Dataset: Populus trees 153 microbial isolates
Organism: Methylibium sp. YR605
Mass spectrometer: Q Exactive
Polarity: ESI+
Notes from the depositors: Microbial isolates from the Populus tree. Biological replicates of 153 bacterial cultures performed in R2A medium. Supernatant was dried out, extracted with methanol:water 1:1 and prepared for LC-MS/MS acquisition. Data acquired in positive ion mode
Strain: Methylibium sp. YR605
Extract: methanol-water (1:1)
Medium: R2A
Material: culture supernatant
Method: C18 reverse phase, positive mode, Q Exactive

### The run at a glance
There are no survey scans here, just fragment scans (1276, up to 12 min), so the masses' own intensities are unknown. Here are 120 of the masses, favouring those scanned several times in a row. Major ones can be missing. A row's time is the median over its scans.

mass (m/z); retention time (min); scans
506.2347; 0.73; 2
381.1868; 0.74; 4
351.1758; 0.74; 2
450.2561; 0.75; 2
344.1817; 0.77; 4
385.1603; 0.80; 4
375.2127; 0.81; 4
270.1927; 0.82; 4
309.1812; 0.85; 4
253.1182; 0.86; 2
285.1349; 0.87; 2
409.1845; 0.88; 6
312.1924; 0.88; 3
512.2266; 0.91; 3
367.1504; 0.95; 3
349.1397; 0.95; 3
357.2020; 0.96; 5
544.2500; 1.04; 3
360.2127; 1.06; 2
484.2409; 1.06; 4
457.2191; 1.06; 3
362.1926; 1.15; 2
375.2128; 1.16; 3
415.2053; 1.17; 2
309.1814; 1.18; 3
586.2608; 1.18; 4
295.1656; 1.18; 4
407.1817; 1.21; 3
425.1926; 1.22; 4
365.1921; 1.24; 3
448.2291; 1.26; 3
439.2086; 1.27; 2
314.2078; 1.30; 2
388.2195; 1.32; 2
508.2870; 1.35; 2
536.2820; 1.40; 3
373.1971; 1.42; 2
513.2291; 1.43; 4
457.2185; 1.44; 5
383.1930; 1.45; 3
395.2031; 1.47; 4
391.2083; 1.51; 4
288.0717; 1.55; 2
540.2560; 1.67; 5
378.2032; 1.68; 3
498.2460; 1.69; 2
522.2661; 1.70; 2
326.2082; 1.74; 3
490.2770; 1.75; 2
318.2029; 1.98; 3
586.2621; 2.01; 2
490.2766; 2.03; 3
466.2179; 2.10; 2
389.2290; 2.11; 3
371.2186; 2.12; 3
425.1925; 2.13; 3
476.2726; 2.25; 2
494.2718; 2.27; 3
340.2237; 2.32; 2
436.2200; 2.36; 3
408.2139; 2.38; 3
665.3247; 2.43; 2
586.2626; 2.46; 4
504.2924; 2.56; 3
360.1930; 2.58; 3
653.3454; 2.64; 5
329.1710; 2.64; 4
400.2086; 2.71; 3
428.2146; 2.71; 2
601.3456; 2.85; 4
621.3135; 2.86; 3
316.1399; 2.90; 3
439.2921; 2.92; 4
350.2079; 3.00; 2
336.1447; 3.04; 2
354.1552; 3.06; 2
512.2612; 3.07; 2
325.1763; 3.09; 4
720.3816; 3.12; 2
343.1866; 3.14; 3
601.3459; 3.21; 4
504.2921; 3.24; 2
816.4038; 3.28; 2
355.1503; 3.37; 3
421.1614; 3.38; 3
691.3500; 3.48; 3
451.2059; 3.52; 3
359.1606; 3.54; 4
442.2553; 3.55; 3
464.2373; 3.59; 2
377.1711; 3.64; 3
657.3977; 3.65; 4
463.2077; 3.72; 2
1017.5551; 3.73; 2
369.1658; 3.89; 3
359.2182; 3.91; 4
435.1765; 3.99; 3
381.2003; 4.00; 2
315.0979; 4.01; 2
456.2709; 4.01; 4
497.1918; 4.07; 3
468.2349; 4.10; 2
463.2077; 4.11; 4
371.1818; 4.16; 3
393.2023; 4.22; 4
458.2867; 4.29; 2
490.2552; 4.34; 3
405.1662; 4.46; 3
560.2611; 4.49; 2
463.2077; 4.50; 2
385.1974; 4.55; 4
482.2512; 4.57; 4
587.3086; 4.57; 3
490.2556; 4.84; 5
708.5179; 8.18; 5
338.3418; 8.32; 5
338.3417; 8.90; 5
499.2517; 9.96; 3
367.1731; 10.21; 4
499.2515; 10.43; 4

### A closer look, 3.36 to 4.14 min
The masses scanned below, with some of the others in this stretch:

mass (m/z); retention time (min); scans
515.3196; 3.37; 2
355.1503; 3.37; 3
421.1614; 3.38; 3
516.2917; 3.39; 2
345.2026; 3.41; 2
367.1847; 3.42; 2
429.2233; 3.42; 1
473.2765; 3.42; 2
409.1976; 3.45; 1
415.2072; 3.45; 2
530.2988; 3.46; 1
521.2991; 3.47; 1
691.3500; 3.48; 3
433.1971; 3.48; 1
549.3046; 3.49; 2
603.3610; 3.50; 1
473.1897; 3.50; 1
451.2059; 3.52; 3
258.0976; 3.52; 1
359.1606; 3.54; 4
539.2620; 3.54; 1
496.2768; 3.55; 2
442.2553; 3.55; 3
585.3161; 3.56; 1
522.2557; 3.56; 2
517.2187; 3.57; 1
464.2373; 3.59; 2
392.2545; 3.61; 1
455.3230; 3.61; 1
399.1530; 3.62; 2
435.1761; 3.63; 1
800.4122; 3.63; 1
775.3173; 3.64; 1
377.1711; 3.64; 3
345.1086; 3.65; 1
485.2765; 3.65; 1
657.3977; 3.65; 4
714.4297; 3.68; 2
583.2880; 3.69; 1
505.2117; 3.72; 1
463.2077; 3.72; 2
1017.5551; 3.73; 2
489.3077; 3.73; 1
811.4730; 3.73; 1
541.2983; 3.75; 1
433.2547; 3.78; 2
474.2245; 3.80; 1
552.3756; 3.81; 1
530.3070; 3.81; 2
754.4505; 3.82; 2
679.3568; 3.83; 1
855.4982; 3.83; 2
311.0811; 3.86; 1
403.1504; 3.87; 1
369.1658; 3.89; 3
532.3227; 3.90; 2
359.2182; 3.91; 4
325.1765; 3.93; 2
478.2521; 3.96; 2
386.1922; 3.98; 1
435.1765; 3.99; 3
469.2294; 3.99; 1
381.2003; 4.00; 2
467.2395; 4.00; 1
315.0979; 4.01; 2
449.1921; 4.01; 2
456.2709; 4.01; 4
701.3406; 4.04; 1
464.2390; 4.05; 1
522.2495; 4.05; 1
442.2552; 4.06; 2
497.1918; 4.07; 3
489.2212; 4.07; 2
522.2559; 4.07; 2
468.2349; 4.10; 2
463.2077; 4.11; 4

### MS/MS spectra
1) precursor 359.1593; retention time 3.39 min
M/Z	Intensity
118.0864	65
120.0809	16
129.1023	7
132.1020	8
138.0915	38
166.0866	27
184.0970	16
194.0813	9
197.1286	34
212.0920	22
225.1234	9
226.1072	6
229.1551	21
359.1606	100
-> Ion formula probably C19H23N2O5+. Estimated probability 0.67.
Peaks: 359.1606 = C19H23N2O5+ (precursor) | 226.1072 = C11H16NO4+ | 225.1234 = C11H17N2O3+ | 212.0920 = C10H14NO4+ | 197.1286 = C10H17N2O2+ | 194.0813 = C10H12NO3+ | 184.0970 = C9H14NO3+ | 166.0866 = C9H12NO2+ | 138.0915 = C8H12NO+ | 132.1020 = C6H14NO2+ | 118.0864 = C5H12NO2+

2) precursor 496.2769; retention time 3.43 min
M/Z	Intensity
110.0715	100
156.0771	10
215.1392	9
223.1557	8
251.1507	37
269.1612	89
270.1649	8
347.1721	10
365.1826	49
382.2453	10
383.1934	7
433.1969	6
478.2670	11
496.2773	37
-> Likely formula C23H37N5O7 ([M+H]+, ion C23H38N5O7+). Estimated probability 0.99. Likely class: Carboxylic acids and derivatives.
Peaks: 496.2773 = C23H38N5O7+ (precursor) | 478.2670 = C23H36N5O6+ | 383.1934 = C17H27N4O6+ | 382.2453 = C18H32N5O4+ | 365.1826 = C17H25N4O5+ | 347.1721 = C17H23N4O4+ | 269.1612 = C12H21N4O3+ | 251.1507 = C12H19N4O2+ | 223.1557 = C11H19N4O+ | 215.1392 = C10H19N2O3+ | 156.0771 = C6H10N3O2+ | 110.0715 = C5H8N3+

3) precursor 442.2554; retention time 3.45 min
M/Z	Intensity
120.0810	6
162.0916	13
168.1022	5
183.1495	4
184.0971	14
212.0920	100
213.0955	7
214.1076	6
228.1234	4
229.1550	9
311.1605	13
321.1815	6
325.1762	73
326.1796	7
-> Likely formula C21H35N3O7 ([M+H]+, ion C21H36N3O7+). Estimated probability 0.91. Likely class: Carboxylic acids and derivatives.
Peaks: 325.1762 = C16H25N2O5+ | 321.1815 = C17H25N2O4+ | 311.1605 = C15H23N2O5+ | 229.1550 = C11H21N2O3+ | 228.1234 = C11H18NO4+ | 214.1076 = C10H16NO4+ | 212.0920 = C10H14NO4+ | 184.0971 = C9H14NO3+ | 183.1495 = C10H19N2O+ | 168.1022 = C9H14NO2+ | 162.0916 = C10H12NO+

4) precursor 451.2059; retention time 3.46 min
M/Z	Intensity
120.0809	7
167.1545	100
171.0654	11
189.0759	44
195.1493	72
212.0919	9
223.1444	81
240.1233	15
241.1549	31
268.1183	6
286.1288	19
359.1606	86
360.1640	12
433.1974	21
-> Likely formula C22H30N2O8 ([M+H]+, ion C22H31N2O8+). Estimated probability 0.96. Likely class: Carboxylic acids and derivatives.
Peaks: 433.1974 = C22H29N2O7+ | 359.1606 = C19H23N2O5+ | 286.1288 = C13H20NO6+ | 268.1183 = C13H18NO5+ | 241.1549 = C12H21N2O3+ | 240.1233 = C12H18NO4+ | 223.1444 = C12H19N2O2+ | 212.0919 = C10H14NO4+ | 195.1493 = C11H19N2O+ | 189.0759 = C8H13O5+ | 171.0654 = C8H11O4+ | 167.1545 = C10H19N2+

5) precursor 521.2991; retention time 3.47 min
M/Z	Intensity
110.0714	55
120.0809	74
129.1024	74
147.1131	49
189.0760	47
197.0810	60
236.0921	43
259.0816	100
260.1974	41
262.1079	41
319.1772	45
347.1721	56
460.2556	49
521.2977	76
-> Likely formula C26H40N4O7 ([M+H]+, ion C26H41N4O7+). Estimated probability 0.75.
Peaks: 521.2977 = C26H41N4O7+ (precursor) | 460.2556 = C25H36N2O6+• | 347.1721 = C17H23N4O4+ | 319.1772 = C16H23N4O3+ | 262.1079 = C14H16NO4+ | 260.1974 = C12H26N3O3+ | 259.0816 = C11H15O7+ | 236.0921 = C12H14NO4+ | 197.0810 = C10H13O4+ | 189.0760 = C8H13O5+ | 147.1131 = C6H15N2O2+ | 110.0714 = C5H8N3+

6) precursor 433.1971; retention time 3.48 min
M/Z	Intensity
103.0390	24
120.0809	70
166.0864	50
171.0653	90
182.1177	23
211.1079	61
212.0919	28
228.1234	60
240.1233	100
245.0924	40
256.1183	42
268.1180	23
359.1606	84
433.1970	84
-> Likely formula C22H28N2O7 ([M+H]+, ion C22H29N2O7+). Estimated probability 0.72.
Peaks: 433.1970 = C22H29N2O7+ (precursor) | 359.1606 = C19H23N2O5+ | 268.1180 = C13H18NO5+ | 256.1183 = C12H18NO5+ | 245.0924 = C13H13N2O3+ | 240.1233 = C12H18NO4+ | 228.1234 = C11H18NO4+ | 212.0919 = C10H14NO4+ | 211.1079 = C10H15N2O3+ | 182.1177 = C10H16NO2+ | 171.0653 = C8H11O4+ | 166.0864 = C9H12NO2+ | 103.0390 = C4H7O3+

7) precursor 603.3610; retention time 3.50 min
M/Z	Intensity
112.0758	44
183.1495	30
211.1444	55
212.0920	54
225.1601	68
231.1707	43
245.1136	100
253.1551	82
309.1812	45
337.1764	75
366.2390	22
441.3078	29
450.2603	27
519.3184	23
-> Losses from the precursor: C6H10O5 to 441.3078. Small ions: 112.0758 C6H10NO+.

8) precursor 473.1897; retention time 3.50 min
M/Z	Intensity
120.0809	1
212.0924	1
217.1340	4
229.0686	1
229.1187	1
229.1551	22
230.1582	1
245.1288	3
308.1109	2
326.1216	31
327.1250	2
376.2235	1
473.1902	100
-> Appears at about the same time as scan 4, and together they fit one molecule, C22H30N2O8, as [M+H]+ there and [M+Na]+ here. So this ion is probably C22H30N2NaO8+.
Peaks: 473.1902 = C22H30N2NaO8+ (precursor) | 326.1216 = C13H21NNaO7+ | 308.1109 = C13H19NNaO6+ | 245.1288 = C14H17N2O2+ | 229.1551 = C11H21N2O3+ | 217.1340 = C13H17N2O+

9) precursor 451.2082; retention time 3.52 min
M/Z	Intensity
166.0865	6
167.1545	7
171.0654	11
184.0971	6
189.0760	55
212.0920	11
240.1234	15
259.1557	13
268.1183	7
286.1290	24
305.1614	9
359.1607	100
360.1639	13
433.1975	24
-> Likely formula C22H30N2O8 ([M+H]+, ion C22H31N2O8+). Estimated probability 0.99. Likely class: Carboxylic acids and derivatives.
Peaks: 433.1975 = C22H29N2O7+ | 359.1607 = C19H23N2O5+ | 286.1290 = C13H20NO6+ | 268.1183 = C13H18NO5+ | 240.1234 = C12H18NO4+ | 212.0920 = C10H14NO4+ | 189.0760 = C8H13O5+ | 184.0971 = C9H14NO3+ | 171.0654 = C8H11O4+ | 167.1545 = C10H19N2+ | 166.0865 = C9H12NO2+

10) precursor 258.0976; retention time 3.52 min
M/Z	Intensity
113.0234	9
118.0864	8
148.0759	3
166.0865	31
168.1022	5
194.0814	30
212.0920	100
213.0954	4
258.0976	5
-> Likely formula C11H15NO6 ([M+H]+, ion C11H16NO6+). Estimated probability 0.94. Likely class: Carboxylic acids and derivatives.
Peaks: 258.0976 = C11H16NO6+ (precursor) | 212.0920 = C10H14NO4+ | 194.0814 = C10H12NO3+ | 168.1022 = C9H14NO2+ | 166.0865 = C9H12NO2+ | 118.0864 = C5H12NO2+ | 113.0234 = C5H5O3+

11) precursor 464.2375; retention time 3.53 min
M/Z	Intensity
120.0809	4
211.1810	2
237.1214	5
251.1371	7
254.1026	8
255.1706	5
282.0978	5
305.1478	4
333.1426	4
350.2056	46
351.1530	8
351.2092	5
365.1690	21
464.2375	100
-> Elutes with scan 3, and the two masses fit one molecule, C21H35N3O7, as [M+H]+ there and [M+Na]+ here. That would make the ion C21H35N3NaO7+.
Peaks: 464.2375 = C21H35N3NaO7+ (precursor) | 365.1690 = C16H26N2NaO6+ | 351.1530 = C15H24N2NaO6+ | 350.2056 = C16H29N3NaO4+ | 333.1426 = C15H22N2NaO5+ | 305.1478 = C14H22N2NaO4+ | 282.0978 = C13H16NO6+ | 255.1706 = C13H23N2O3+ | 254.1026 = C12H16NO5+ | 251.1371 = C11H20N2NaO3+ | 237.1214 = C10H18N2NaO3+ | 211.1810 = C12H23N2O+

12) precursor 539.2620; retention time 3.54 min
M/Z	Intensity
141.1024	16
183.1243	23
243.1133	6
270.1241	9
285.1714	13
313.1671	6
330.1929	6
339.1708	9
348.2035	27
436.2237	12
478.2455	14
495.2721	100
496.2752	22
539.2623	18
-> Likely formula C27H34N6O6 ([M+H]+, ion C27H35N6O6+). Estimated probability 0.95. Likely class: Carboxylic acids and derivatives.
Peaks: 539.2623 = C27H35N6O6+ (precursor) | 495.2721 = C26H35N6O4+ | 478.2455 = C26H32N5O4+ | 436.2237 = C25H30N3O4+ | 348.2035 = C17H26N5O3+ | 339.1708 = C20H23N2O3+ | 330.1929 = C17H24N5O2+ | 313.1671 = C17H21N4O2+ | 285.1714 = C16H21N4O+ | 270.1241 = C15H16N3O2+ | 243.1133 = C14H15N2O2+ | 183.1243 = C8H15N4O+ | 141.1024 = C7H13N2O+

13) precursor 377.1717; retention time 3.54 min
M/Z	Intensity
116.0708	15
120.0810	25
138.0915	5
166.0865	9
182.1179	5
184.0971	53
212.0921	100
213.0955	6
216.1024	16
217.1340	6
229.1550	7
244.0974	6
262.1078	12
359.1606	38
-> Likely formula C19H24N2O6 ([M+H]+, ion C19H25N2O6+). Estimated probability 0.96. Likely class: Carboxylic acids and derivatives.
Peaks: 359.1606 = C19H23N2O5+ | 262.1078 = C14H16NO4+ | 244.0974 = C14H14NO3+ | 229.1550 = C11H21N2O3+ | 217.1340 = C13H17N2O+ | 216.1024 = C13H14NO2+ | 212.0921 = C10H14NO4+ | 184.0971 = C9H14NO3+ | 182.1179 = C10H16NO2+ | 166.0865 = C9H12NO2+ | 138.0915 = C8H12NO+ | 116.0708 = C5H10NO2+

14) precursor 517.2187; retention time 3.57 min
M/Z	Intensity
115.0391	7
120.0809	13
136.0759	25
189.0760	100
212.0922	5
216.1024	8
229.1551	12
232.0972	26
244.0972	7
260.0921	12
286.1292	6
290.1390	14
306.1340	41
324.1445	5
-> Likely formula C26H32N2O9 ([M+H]+, ion C26H33N2O9+). Estimated probability 0.98. Likely class: Carboxylic acids and derivatives.
Peaks: 324.1445 = C16H22NO6+ | 306.1340 = C16H20NO5+ | 290.1390 = C16H20NO4+ | 286.1292 = C13H20NO6+ | 260.0921 = C14H14NO4+ | 244.0972 = C14H14NO3+ | 232.0972 = C13H14NO3+ | 229.1551 = C11H21N2O3+ | 216.1024 = C13H14NO2+ | 212.0922 = C10H14NO4+ | 189.0760 = C8H13O5+ | 136.0759 = C8H10NO+ | 115.0391 = C5H7O3+

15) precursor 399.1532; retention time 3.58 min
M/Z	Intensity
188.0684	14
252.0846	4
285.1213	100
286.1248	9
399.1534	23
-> Elutes with scan 13, and the two masses fit one molecule, C19H24N2O6, as [M+H]+ there and [M+Na]+ here. So this ion is probably C19H24N2NaO6+.
Peaks: 399.1534 = C19H24N2NaO6+ (precursor) | 285.1213 = C14H18N2NaO3+ | 252.0846 = C10H15NNaO5+ | 188.0684 = C9H11NNaO2+

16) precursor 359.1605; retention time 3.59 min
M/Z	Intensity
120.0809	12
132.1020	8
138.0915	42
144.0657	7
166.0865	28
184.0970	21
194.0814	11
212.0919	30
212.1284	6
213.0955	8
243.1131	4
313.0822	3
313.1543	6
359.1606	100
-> The ion is C19H23N2O5+. Estimated probability 0.91.
Peaks: 359.1606 = C19H23N2O5+ (precursor) | 313.1543 = C18H21N2O3+ | 243.1131 = C14H15N2O2+ | 212.1284 = C11H18NO3+ | 212.0919 = C10H14NO4+ | 194.0814 = C10H12NO3+ | 184.0970 = C9H14NO3+ | 166.0865 = C9H12NO2+ | 144.0657 = C6H10NO3+ | 138.0915 = C8H12NO+ | 132.1020 = C6H14NO2+

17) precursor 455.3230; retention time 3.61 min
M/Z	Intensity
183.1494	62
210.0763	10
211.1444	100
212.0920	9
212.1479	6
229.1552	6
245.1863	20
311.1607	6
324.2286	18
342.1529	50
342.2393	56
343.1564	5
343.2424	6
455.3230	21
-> Likely formula C23H42N4O5 ([M+H]+, ion C23H43N4O5+). Estimated probability 1.00.
Peaks: 455.3230 = C23H43N4O5+ (precursor) | 342.2393 = C17H32N3O4+ | 324.2286 = C17H30N3O3+ | 311.1607 = C15H23N2O5+ | 245.1863 = C12H25N2O3+ | 229.1552 = C11H21N2O3+ | 212.0920 = C10H14NO4+ | 211.1444 = C11H19N2O2+ | 210.0763 = C10H12NO4+ | 183.1494 = C10H19N2O+

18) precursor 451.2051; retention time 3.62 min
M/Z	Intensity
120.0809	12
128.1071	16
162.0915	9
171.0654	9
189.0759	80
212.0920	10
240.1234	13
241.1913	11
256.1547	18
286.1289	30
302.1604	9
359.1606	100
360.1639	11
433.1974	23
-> Likely formula C22H30N2O8 ([M+H]+, ion C22H31N2O8+). Estimated probability 0.97. Likely class: Carboxylic acids and derivatives.
Peaks: 433.1974 = C22H29N2O7+ | 359.1606 = C19H23N2O5+ | 302.1604 = C14H24NO6+ | 286.1289 = C13H20NO6+ | 256.1547 = C13H22NO4+ | 241.1913 = C13H25N2O2+ | 240.1234 = C12H18NO4+ | 212.0920 = C10H14NO4+ | 189.0759 = C8H13O5+ | 171.0654 = C8H11O4+ | 162.0915 = C10H12NO+ | 128.1071 = C7H14NO+

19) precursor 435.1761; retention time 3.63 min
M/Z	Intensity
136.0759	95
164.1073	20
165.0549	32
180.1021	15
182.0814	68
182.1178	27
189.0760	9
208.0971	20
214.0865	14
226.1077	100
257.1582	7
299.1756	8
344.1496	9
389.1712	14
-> Likely formula C21H26N2O8 ([M+H]+, ion C21H27N2O8+). Estimated probability 0.91. Likely class: Carboxylic acids and derivatives.
Peaks: 389.1712 = C20H25N2O6+ | 344.1496 = C19H22NO5+ | 299.1756 = C18H23N2O2+ | 226.1077 = C11H16NO4+ | 214.0865 = C13H12NO2+ | 208.0971 = C11H14NO3+ | 189.0760 = C8H13O5+ | 182.1178 = C10H16NO2+ | 182.0814 = C9H12NO3+ | 180.1021 = C10H14NO2+ | 165.0549 = C9H9O3+ | 164.1073 = C10H14NO+ | 136.0759 = C8H10NO+

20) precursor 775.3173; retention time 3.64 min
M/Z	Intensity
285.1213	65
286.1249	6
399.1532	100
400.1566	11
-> Comes out with scan 13, and together they fit one molecule, C19H24N2O6, as [M+H]+ there and [2M+Na]+ here. So this ion is probably C38H48N4NaO12+.
Peaks: 399.1532 = C19H24N2NaO6+ | 285.1213 = C14H18N2NaO3+

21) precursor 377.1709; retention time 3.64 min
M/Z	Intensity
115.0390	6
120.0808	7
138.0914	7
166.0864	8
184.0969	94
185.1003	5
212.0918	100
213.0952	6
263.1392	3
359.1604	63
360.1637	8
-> Likely formula C19H24N2O6 ([M+H]+, ion C19H25N2O6+). Estimated probability 1.00. Likely class: Carboxylic acids and derivatives.
Possible structures for C19H24N2O6 [M+H]+ (probability): O=C(O)CCCC(=O)N1CCCC1C(=O)NC(Cc1ccccc1)C(=O)O (in silico) (16%) | other (84%)
Peaks: 359.1604 = C19H23N2O5+ | 212.0918 = C10H14NO4+ | 184.0969 = C9H14NO3+ | 166.0864 = C9H12NO2+ | 138.0914 = C8H12NO+ | 115.0390 = C5H7O3+

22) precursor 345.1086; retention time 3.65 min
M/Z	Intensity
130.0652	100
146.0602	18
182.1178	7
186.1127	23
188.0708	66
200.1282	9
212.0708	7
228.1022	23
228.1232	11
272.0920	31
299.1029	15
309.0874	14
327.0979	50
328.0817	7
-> Likely formula C17H16N2O6 ([M+H]+, ion C17H17N2O6+). Estimated probability 0.95.
Peaks: 328.0817 = C17H14NO6+ | 327.0979 = C17H15N2O5+ | 309.0874 = C17H13N2O4+ | 299.1029 = C16H15N2O4+ | 272.0920 = C15H14NO4+ | 228.1022 = C14H14NO2+ | 212.0708 = C13H10NO2+ | 188.0708 = C11H10NO2+ | 146.0602 = C9H8NO+ | 130.0652 = C9H8N+

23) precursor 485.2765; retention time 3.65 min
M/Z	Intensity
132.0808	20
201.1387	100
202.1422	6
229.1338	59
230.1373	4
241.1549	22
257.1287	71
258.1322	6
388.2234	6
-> Likely formula C26H36N4O5 ([M+H]+, ion C26H37N4O5+). Estimated probability 0.95. Likely class: Carboxylic acids and derivatives.
Peaks: 388.2234 = C21H30N3O4+ | 257.1287 = C15H17N2O2+ | 241.1549 = C12H21N2O3+ | 229.1338 = C14H17N2O+ | 201.1387 = C13H17N2+ | 132.0808 = C9H10N+

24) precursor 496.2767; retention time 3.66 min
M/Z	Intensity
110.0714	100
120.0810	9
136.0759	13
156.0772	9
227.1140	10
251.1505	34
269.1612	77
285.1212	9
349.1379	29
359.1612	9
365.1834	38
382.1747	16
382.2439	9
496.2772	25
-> Likely formula C23H37N5O7 ([M+H]+, ion C23H38N5O7+). Estimated probability 0.95. Likely class: Carboxylic acids and derivatives.
Peaks: 496.2772 = C23H38N5O7+ (precursor) | 382.2439 = C18H32N5O4+ | 382.1747 = C18H26N2O7+• | 349.1379 = C15H19N5O5+• | 269.1612 = C12H21N4O3+ | 251.1505 = C12H19N4O2+ | 227.1140 = C9H15N4O3+ | 156.0772 = C6H10N3O2+ | 136.0759 = C8H10NO+ | 110.0714 = C5H8N3+

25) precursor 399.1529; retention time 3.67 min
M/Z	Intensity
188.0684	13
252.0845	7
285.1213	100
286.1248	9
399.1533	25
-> Appears at about the same time as scan 13, and together they fit one molecule, C19H24N2O6, as [M+H]+ there and [M+Na]+ here. So this ion is probably C19H24N2NaO6+.
Peaks: 399.1533 = C19H24N2NaO6+ (precursor) | 285.1213 = C14H18N2NaO3+ | 252.0845 = C10H15NNaO5+ | 188.0684 = C9H11NNaO2+

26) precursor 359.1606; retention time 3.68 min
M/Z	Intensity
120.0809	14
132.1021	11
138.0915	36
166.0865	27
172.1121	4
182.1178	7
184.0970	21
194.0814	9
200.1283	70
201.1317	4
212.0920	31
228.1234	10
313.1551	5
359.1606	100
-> Ion formula probably C19H23N2O5+. Estimated probability 0.80.
Peaks: 359.1606 = C19H23N2O5+ (precursor) | 313.1551 = C18H21N2O3+ | 228.1234 = C11H18NO4+ | 212.0920 = C10H14NO4+ | 200.1283 = C10H18NO3+ | 194.0814 = C10H12NO3+ | 184.0970 = C9H14NO3+ | 182.1178 = C10H16NO2+ | 172.1121 = C12H14N+ | 166.0865 = C9H12NO2+ | 138.0915 = C8H12NO+ | 132.1021 = C6H14NO2+

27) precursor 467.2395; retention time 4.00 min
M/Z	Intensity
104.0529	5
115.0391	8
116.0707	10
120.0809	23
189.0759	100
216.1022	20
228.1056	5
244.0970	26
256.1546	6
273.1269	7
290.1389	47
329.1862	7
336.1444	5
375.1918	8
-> Likely formula C23H34N2O8 ([M+H]+, ion C23H35N2O8+). Estimated probability 0.90.
Peaks: 375.1918 = C20H27N2O5+ | 336.1444 = C17H22NO6+ | 329.1862 = C19H25N2O3+ | 290.1389 = C16H20NO4+ | 273.1269 = C20H17O+ | 256.1546 = C13H22NO4+ | 244.0970 = C14H14NO3+ | 216.1022 = C13H14NO2+ | 189.0759 = C8H13O5+ | 116.0707 = C5H10NO2+ | 115.0391 = C5H7O3+

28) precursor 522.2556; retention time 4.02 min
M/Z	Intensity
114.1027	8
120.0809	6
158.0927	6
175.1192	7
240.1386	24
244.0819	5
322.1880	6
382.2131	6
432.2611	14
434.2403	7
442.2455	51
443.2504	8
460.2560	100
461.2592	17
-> Small ions: 158.0927 C6H12N3O2+, 114.1027 C5H12N3+.

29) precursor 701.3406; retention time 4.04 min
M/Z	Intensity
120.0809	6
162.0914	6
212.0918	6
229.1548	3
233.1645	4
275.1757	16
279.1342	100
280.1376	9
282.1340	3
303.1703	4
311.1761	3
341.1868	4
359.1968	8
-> Formula candidates: C41H47F2N2O6+, score 0.84. Top candidate: [M+H]+ of C41H46F2N2O6. Assuming C41H47F2N2O6+: fragment formulas: 275.1757 C16H23N2O2+, 212.0918 C10H14NO4+, 162.0914 C10H12NO+.

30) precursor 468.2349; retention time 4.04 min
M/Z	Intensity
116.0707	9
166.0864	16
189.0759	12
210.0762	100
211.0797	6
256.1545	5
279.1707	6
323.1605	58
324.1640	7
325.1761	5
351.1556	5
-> Ion formula probably C22H34N3O8+. A better scan would help confirm this. Estimated probability 0.77.
Peaks: 351.1556 = C17H23N2O6+ | 325.1761 = C16H25N2O5+ | 323.1605 = C16H23N2O5+ | 279.1707 = C15H23N2O3+ | 256.1545 = C13H22NO4+ | 210.0762 = C10H12NO4+ | 189.0759 = C8H13O5+ | 166.0864 = C9H12NO2+ | 116.0707 = C5H10NO2+

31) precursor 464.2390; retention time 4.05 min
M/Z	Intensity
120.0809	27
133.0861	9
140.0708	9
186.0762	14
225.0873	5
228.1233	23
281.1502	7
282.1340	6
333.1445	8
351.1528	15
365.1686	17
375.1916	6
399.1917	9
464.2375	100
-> Small ions: 140.0708 C7H10NO2+, 133.0861 C6H13O3+.

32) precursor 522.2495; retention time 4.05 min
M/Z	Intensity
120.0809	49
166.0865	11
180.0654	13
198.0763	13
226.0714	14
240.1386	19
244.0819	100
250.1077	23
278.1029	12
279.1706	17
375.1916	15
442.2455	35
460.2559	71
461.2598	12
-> Unknown.

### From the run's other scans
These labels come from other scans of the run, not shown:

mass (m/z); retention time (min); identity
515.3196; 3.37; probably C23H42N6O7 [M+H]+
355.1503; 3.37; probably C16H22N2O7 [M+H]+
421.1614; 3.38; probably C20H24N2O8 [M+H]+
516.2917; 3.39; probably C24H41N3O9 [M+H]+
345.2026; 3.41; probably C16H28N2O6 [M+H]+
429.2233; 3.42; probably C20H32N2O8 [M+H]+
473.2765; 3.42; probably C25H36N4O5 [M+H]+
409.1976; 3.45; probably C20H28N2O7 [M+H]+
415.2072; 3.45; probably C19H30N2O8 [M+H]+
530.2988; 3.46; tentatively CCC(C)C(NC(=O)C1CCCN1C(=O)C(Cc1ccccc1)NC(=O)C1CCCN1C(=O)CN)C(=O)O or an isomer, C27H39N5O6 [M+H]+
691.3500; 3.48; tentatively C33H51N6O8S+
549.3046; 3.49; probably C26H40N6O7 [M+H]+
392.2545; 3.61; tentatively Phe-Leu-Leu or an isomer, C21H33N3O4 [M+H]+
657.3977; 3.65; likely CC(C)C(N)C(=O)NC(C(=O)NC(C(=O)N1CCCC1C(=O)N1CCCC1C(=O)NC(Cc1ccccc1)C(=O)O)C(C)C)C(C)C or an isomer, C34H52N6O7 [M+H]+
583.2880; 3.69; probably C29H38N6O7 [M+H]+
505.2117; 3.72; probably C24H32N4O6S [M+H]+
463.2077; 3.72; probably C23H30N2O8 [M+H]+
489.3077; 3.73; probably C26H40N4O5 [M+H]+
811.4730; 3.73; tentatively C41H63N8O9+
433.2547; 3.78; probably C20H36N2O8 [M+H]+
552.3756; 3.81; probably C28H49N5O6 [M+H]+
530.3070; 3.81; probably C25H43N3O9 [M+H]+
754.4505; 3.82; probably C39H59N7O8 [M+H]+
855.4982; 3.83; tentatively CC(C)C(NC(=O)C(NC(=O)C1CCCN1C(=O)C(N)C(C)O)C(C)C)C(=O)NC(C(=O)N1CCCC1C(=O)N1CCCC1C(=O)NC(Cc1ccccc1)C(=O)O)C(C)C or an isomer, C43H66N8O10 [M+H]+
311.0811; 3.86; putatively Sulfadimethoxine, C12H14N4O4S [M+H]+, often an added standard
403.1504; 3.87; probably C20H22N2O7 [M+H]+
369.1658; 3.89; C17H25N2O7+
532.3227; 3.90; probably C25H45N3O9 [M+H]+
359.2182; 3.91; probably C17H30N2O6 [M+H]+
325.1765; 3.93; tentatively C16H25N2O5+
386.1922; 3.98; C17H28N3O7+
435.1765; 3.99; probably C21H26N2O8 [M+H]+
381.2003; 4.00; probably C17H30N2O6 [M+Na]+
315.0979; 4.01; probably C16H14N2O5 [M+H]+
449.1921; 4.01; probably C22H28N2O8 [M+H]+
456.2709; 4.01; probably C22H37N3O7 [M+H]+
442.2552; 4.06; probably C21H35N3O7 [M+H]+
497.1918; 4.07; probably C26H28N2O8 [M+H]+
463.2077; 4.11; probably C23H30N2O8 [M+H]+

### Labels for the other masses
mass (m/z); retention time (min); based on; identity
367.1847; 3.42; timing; probably [M+Na]+ of the molecule that gives 345.2026 (C16H28N2O6)
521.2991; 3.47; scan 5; probably C26H40N4O7 [M+H]+
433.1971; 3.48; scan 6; probably C22H28N2O7 [M+H]+
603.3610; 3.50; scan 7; no label
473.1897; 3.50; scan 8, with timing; probably [M+Na]+ of the molecule that gives 451.2059 (C22H30N2O8)
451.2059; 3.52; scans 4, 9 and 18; probably C22H30N2O8 [M+H]+
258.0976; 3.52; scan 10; probably C11H15NO6 [M+H]+
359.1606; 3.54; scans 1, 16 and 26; tentatively C19H23N2O5+
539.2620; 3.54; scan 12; probably C27H34N6O6 [M+H]+
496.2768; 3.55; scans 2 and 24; probably C23H37N5O7 [M+H]+
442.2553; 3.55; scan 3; probably C21H35N3O7 [M+H]+
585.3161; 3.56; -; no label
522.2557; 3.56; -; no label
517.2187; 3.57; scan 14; probably C26H32N2O9 [M+H]+
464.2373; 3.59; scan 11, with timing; probably [M+Na]+ of the molecule that gives 442.2553 (C21H35N3O7)
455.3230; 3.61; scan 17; probably C23H42N4O5 [M+H]+
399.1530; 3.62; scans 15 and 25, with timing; probably [M+Na]+ of the molecule that gives 377.1711 (C19H24N2O6)
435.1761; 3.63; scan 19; probably C21H26N2O8 [M+H]+
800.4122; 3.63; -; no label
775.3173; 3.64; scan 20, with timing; probably [2M+Na]+ of the molecule that gives 377.1711 (C19H24N2O6)
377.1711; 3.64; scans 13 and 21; probably C19H24N2O6 [M+H]+
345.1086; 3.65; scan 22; probably C17H16N2O6 [M+H]+
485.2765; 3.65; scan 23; probably C26H36N4O5 [M+H]+
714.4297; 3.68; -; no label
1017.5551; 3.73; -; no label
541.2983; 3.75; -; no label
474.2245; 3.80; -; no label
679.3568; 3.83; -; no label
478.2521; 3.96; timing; probably [M+Na]+ of the molecule that gives 456.2709 (C22H37N3O7)
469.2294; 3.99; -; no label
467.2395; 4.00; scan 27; probably C23H34N2O8 [M+H]+
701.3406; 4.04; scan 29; no label
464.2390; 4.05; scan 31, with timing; probably [M+Na]+ of the molecule that gives 442.2552 (C21H35N3O7)
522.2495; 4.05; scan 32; no label
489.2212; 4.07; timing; probably [M+Na]+ of the molecule that gives 467.2395 (C23H34N2O8)
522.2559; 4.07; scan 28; no label
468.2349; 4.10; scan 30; tentatively C22H34N3O8+

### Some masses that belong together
- At 3.41 min, 2 masses probably come from one molecule, C16H28N2O6: 345.2026 [M+H]+ and 367.1847 [M+Na]+.
- At 3.52 min, 2 masses probably come from one molecule, C22H30N2O8: 451.2059 [M+H]+ and 473.1897 [M+Na]+.
- At 3.55 min, 2 masses probably come from one molecule, C21H35N3O7: 442.2553 [M+H]+ and 464.2373 [M+Na]+.
- At 3.64 min, 3 masses probably come from one molecule, C19H24N2O6: 377.1711 [M+H]+, 399.1530 [M+Na]+ and 775.3173 [2M+Na]+.
- At 4.00 min, 2 masses probably come from one molecule, C23H34N2O8: 467.2395 [M+H]+ and 489.2212 [M+Na]+.
- At 4.01 min, 2 masses probably come from one molecule, C22H37N3O7: 456.2709 [M+H]+ and 478.2521 [M+Na]+.
- At 4.06 min, 2 masses probably come from one molecule, C21H35N3O7: 442.2552 [M+H]+ and 464.2390 [M+Na]+.